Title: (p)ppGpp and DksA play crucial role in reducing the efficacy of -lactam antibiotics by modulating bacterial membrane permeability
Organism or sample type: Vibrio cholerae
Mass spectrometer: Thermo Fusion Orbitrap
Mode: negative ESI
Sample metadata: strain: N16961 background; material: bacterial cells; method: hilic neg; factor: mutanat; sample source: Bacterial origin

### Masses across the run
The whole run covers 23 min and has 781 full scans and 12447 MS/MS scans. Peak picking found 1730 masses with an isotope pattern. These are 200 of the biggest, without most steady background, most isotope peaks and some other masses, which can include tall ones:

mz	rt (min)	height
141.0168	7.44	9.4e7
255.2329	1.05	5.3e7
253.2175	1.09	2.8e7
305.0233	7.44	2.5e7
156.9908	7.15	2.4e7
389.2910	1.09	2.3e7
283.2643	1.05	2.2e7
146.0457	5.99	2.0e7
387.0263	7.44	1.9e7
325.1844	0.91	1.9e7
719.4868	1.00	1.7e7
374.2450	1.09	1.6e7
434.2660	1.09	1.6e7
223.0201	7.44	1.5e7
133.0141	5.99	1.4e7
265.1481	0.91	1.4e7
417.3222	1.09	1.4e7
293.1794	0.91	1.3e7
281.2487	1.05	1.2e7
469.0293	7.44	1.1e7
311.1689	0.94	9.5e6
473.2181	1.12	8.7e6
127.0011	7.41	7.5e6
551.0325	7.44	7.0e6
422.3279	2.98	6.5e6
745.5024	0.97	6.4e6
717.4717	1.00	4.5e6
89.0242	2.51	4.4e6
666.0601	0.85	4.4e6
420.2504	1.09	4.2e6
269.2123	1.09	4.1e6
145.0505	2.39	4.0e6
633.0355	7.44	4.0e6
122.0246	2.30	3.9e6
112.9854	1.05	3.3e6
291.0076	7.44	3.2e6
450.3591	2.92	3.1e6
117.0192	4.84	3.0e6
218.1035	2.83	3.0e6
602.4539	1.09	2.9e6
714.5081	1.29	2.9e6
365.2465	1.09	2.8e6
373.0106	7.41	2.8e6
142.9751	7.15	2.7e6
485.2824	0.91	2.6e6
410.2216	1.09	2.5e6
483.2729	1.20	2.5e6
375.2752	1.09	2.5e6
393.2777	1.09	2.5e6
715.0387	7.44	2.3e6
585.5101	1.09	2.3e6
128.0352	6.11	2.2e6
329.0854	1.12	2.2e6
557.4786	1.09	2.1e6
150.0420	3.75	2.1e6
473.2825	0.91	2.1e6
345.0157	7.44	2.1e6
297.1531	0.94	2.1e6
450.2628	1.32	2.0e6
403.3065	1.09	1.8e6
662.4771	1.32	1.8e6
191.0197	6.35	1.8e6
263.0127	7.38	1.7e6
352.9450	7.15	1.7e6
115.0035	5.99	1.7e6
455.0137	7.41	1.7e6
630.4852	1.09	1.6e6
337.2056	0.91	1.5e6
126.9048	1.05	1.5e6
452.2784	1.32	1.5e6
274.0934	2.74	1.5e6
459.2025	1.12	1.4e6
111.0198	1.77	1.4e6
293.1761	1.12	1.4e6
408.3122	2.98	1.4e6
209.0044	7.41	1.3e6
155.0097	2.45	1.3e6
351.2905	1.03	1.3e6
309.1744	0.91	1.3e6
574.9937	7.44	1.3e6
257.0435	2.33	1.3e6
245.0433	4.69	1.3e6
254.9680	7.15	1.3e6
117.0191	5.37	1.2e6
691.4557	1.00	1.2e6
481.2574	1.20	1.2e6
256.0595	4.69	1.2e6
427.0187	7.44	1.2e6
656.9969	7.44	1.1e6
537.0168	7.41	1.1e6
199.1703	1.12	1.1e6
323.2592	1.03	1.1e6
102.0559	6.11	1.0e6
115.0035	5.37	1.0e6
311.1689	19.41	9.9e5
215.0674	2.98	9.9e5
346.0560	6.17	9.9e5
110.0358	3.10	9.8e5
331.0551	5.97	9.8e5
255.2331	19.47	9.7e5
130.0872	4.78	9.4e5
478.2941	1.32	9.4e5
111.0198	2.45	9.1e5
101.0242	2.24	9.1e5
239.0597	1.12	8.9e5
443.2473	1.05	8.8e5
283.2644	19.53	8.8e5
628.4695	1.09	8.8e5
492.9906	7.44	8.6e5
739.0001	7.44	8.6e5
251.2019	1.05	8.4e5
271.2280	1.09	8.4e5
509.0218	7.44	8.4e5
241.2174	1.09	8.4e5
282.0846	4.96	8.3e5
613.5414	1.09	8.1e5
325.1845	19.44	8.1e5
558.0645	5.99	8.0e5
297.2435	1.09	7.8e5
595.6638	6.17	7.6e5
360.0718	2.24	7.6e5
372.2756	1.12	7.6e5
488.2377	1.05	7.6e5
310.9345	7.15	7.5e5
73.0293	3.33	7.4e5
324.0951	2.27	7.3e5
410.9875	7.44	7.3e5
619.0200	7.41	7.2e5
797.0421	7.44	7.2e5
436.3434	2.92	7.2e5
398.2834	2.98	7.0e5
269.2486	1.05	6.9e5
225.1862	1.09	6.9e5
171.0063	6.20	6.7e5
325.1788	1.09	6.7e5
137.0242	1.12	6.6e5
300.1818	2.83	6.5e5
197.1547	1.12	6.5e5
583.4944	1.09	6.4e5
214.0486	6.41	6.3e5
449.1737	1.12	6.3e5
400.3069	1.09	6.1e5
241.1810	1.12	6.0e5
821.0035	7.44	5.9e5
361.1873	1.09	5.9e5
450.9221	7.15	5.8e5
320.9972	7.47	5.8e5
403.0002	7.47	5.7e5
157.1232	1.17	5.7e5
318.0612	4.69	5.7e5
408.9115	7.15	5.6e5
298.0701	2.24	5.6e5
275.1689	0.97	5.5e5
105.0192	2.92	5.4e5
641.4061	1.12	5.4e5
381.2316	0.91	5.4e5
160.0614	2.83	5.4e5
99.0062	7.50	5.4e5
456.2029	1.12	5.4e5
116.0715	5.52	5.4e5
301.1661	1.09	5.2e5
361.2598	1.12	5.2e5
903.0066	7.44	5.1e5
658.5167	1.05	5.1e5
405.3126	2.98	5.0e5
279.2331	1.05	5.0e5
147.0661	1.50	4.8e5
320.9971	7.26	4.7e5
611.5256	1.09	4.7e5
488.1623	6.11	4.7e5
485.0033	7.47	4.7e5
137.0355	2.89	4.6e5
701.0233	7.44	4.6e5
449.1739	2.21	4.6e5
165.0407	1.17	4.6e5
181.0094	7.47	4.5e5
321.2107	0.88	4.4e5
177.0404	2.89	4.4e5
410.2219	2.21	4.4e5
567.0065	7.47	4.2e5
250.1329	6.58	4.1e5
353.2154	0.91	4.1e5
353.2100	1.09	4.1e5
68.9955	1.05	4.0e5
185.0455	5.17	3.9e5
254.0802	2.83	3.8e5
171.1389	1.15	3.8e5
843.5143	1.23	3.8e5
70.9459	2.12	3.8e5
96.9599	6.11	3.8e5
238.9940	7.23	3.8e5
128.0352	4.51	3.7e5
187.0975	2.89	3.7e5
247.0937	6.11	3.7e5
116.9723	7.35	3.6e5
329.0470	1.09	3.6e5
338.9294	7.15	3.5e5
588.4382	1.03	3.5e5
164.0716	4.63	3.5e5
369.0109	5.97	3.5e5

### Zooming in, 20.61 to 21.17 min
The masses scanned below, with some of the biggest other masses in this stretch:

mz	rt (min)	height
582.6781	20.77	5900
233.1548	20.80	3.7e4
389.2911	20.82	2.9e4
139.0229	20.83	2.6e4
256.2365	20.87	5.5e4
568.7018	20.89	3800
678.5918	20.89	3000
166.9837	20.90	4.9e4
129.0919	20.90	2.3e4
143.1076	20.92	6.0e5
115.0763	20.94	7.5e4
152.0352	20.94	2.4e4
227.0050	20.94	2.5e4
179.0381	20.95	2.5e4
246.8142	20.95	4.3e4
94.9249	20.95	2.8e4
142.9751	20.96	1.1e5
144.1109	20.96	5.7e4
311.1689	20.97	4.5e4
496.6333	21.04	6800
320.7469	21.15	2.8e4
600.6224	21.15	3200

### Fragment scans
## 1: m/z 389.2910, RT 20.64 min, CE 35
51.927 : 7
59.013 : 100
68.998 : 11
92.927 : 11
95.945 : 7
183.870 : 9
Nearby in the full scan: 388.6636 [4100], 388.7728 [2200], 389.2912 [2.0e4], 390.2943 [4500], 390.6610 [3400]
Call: Tentative composition C21H41O6-.
Annotated peaks: 59.013 C2H3O2- | 68.998 C3HO2-

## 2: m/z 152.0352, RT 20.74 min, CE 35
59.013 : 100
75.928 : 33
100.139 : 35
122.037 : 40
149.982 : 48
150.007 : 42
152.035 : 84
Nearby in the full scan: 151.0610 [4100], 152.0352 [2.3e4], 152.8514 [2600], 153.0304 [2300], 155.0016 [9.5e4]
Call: Likely formula C7H7NO3 ([M-H]-, ion C7H6NO3-).

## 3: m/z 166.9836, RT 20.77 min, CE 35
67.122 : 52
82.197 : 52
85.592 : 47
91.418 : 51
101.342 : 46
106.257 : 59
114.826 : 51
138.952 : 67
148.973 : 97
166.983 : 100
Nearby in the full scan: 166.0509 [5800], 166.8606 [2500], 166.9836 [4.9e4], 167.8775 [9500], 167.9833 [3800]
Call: Reads as inorganic or metal-containing ion. A better scan would help confirm this.

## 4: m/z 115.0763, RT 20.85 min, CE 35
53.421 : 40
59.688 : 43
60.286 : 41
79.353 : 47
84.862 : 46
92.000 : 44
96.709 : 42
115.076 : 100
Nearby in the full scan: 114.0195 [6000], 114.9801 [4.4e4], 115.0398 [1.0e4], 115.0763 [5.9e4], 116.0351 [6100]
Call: Tentative composition C6H11O2-. A better scan would help confirm this. Some main peaks are unassigned, so the spectrum may be mixed.

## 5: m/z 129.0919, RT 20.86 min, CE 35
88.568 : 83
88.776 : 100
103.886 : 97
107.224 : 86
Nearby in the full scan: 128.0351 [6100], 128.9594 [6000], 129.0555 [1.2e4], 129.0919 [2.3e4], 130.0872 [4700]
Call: Tentative composition C7H13O2-. A better scan would help confirm this. Some main peaks are unassigned, so the spectrum may be mixed.

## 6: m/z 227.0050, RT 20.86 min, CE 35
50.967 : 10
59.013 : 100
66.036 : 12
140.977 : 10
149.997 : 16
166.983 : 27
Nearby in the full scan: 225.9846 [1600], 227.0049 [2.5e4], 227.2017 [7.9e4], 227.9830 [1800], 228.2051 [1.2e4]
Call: Ranked ion formulas (unconfirmed): C6H11O5S2- 0.10. The spectrum may be mixed.

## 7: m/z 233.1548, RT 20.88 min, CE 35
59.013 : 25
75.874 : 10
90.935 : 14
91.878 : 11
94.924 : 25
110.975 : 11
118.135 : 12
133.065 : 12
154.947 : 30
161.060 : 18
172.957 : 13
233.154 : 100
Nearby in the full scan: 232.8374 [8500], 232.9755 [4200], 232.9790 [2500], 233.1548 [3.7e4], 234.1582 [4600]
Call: Tentative composition C15H21O2-.

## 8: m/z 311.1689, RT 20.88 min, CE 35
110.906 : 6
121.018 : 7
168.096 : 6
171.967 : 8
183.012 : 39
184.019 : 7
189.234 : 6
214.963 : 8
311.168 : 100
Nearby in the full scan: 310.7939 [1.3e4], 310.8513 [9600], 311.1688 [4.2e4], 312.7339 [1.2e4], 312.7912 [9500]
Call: Tentative composition C17H27O3S-.
Annotated peaks: 183.012 C8H7O3S- | 184.019 C8H8O3S-• | 311.168 C17H27O3S- (precursor)
Candidates for C17H28O3S [M-H]-, with the chance of each: 4-undecylbenzenesulfonic acid, CCCCCCCCCCCc1ccc(S(=O)(=O)O)cc1 0.10 | 4-undecan-3-ylbenzenesulfonic acid, CCCCCCCCC(CC)c1ccc(S(=O)(=O)O)cc1 0.05 | 4-undecan-2-ylbenzenesulfonic acid, CCCCCCCCCC(C)c1ccc(S(=O)(=O)O)cc1 0.04 | not listed 0.81

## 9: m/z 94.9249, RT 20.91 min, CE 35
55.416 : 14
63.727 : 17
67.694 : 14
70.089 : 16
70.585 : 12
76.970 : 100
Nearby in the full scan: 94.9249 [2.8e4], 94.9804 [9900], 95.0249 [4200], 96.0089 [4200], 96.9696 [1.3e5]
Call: Reads as inorganic or metal-containing ion. A better scan would help confirm this.

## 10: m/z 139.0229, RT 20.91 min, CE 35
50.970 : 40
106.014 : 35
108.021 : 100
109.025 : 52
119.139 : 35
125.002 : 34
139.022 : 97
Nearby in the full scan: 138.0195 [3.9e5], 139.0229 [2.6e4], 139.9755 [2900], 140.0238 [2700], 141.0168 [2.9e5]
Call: The ion is C6H4NO3-. The selected precursor is its M+1 isotope peak.

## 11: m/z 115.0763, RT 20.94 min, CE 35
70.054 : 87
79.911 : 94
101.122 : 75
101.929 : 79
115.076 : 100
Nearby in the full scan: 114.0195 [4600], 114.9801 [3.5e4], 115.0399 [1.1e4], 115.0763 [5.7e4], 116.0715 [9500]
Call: Tentative composition C6H11O2-. A better scan would help confirm this. Some main peaks are unassigned, so the spectrum may be mixed.

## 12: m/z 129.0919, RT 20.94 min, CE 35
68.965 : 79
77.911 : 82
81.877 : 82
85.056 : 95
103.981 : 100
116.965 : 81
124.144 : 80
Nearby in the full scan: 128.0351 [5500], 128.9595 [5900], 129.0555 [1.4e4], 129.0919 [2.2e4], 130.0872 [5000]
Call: Tentative composition C7H13O2-. A better scan would help confirm this. Some main peaks are unassigned, so the spectrum may be mixed.

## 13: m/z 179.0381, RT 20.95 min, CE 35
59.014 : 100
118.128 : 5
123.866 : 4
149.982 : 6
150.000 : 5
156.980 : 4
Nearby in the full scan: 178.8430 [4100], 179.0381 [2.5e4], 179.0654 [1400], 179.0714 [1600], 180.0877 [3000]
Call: Likely formula C6H12O4S ([M-H]-, ion C6H11O4S-). A better scan would help confirm this.
Annotated peaks: 59.014 C2H3O2-

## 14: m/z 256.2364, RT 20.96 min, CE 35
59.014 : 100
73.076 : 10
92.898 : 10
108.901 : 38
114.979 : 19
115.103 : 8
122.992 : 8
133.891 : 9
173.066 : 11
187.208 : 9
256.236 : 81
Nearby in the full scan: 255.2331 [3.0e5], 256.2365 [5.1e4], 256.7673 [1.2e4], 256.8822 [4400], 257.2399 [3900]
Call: Likely formula C16H32O2 ([M-H]-, ion C16H31O2-). The selected precursor is its M+1 isotope peak.

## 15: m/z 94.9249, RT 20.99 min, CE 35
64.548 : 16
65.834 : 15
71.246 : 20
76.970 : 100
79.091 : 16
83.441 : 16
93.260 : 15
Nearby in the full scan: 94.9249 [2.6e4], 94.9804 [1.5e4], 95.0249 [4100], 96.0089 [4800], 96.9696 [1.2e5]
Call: Reads as inorganic or metal-containing ion. A better scan would help confirm this.

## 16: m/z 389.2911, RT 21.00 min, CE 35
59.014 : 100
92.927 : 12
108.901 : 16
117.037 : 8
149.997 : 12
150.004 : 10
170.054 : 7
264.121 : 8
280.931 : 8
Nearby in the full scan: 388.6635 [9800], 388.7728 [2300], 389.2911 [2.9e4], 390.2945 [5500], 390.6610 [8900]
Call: The ion is C21H41O6-. A better scan would help confirm this.
Annotated peaks: 59.014 C2H3O2-

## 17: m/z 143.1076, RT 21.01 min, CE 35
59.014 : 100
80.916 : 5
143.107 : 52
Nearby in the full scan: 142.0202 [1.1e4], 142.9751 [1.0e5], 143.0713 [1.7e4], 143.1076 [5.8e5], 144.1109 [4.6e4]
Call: Likely formula C8H16O2 ([M-H]-, ion C8H15O2-).
Annotated peaks: 59.014 C2H3O2- loss of C6H12 | 143.107 C8H15O2- (precursor)
Candidates for C8H16O2 [M-H]-, with the chance of each: Hexyl acetate, CCCCCCOC(C)=O 0.15 | octanoate, CCCCCCCC(=O)O 0.10 | not listed 0.75

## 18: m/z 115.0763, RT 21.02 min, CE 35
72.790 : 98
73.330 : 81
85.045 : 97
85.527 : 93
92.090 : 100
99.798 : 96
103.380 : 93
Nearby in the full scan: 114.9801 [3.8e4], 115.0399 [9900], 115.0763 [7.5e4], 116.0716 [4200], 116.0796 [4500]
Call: Tentative composition C6H11O2-. A better scan would help confirm this. Some main peaks are unassigned, so the spectrum may be mixed.

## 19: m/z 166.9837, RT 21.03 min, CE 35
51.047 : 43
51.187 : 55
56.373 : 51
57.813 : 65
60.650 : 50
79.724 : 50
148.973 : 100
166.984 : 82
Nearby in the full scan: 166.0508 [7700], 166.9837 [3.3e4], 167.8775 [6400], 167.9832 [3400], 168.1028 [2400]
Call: Reads as inorganic or metal-containing ion. A better scan would help confirm this.

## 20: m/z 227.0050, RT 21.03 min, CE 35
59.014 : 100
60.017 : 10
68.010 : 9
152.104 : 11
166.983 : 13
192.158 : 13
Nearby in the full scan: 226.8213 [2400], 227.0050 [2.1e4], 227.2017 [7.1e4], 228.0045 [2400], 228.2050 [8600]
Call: Ranked ion formulas (unconfirmed): C6H11O5S2- 0.30. The spectrum may be mixed.

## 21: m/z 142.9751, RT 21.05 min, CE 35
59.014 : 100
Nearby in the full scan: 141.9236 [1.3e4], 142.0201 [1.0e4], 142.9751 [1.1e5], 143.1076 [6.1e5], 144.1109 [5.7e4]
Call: Tentative composition C2H4ClO5-. Another ion of the same compound would help confirm this. The spectrum may be mixed.

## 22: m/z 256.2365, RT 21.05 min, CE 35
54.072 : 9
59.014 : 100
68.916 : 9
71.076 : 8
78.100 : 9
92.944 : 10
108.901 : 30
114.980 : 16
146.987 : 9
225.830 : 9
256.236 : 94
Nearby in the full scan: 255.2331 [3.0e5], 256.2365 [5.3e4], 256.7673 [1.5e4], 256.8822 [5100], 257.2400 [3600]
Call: The ion is C16H31O2-. The selected precursor is its M+1 isotope peak.

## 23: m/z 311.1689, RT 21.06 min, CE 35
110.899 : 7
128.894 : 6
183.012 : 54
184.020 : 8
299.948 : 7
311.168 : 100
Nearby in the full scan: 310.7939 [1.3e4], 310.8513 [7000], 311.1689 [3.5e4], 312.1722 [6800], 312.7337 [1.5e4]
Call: Tentative composition C17H27O3S-.
Annotated peaks: 183.012 C8H7O3S- | 184.020 C8H8O3S-• | 311.168 C17H27O3S- (precursor)
Candidates for C17H28O3S [M-H]-, with the chance of each: 4-undecylbenzenesulfonic acid, CCCCCCCCCCCc1ccc(S(=O)(=O)O)cc1 0.17 | 4-undecan-3-ylbenzenesulfonic acid, CCCCCCCCC(CC)c1ccc(S(=O)(=O)O)cc1 0.07 | C11-LAS, CCCCCCC(CCCC)c1ccc(S(=O)(=O)O)cc1 0.06 | not listed 0.70

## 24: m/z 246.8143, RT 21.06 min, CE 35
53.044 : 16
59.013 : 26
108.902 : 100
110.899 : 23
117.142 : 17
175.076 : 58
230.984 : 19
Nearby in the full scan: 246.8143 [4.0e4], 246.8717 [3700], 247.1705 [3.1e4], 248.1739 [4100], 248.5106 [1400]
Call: Reads as inorganic or metal-containing ion. A better scan would help confirm this.

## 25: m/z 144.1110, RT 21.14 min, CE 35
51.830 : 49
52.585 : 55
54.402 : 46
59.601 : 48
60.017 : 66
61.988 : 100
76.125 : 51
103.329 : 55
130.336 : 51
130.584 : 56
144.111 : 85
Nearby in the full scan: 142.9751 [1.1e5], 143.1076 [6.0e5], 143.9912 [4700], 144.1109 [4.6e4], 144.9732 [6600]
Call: Tentative composition C8H15O2-. The selected precursor is its M+1 isotope peak.

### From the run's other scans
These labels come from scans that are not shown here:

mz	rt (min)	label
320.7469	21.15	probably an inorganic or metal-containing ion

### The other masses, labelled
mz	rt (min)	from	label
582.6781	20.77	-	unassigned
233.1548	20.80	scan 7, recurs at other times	tentatively C15H21O2- (perhaps background, or a peak's tail)
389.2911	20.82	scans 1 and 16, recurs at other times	tentatively C21H41O6- (perhaps background, or a peak's tail)
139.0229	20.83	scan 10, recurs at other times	perhaps an isotope peak of C6H4NO3- (perhaps background, or a peak's tail)
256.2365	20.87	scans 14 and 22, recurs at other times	perhaps an isotope peak of C16H31O2- (perhaps background, or a peak's tail)
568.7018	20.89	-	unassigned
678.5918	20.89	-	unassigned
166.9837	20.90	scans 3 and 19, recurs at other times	probably an inorganic or metal-containing ion (perhaps background, or a peak's tail)
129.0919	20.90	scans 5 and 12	tentatively C7H13O2- (the spectrum may be mixed)
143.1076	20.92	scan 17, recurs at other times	probably C8H16O2 [M-H]- (perhaps background, or a peak's tail)
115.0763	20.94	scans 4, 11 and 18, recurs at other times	tentatively C6H11O2- (the spectrum may be mixed) (perhaps background, or a peak's tail)
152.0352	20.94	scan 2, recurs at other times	probably C7H7NO3 [M-H]- (perhaps background, or a peak's tail)
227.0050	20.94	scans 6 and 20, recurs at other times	unassigned (perhaps background, or a peak's tail)
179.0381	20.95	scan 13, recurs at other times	probably C6H12O4S [M-H]- (perhaps background, or a peak's tail)
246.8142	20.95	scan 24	probably an inorganic or metal-containing ion
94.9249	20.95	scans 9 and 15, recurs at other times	probably an inorganic or metal-containing ion (perhaps background, or a peak's tail)
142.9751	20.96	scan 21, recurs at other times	tentatively C2H4ClO5- (the spectrum may be mixed) (perhaps background, or a peak's tail)
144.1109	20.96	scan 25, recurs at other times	perhaps an isotope peak of C8H15O2- (perhaps background, or a peak's tail)
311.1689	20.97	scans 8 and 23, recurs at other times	tentatively C17H27O3S- (perhaps background, or a peak's tail)
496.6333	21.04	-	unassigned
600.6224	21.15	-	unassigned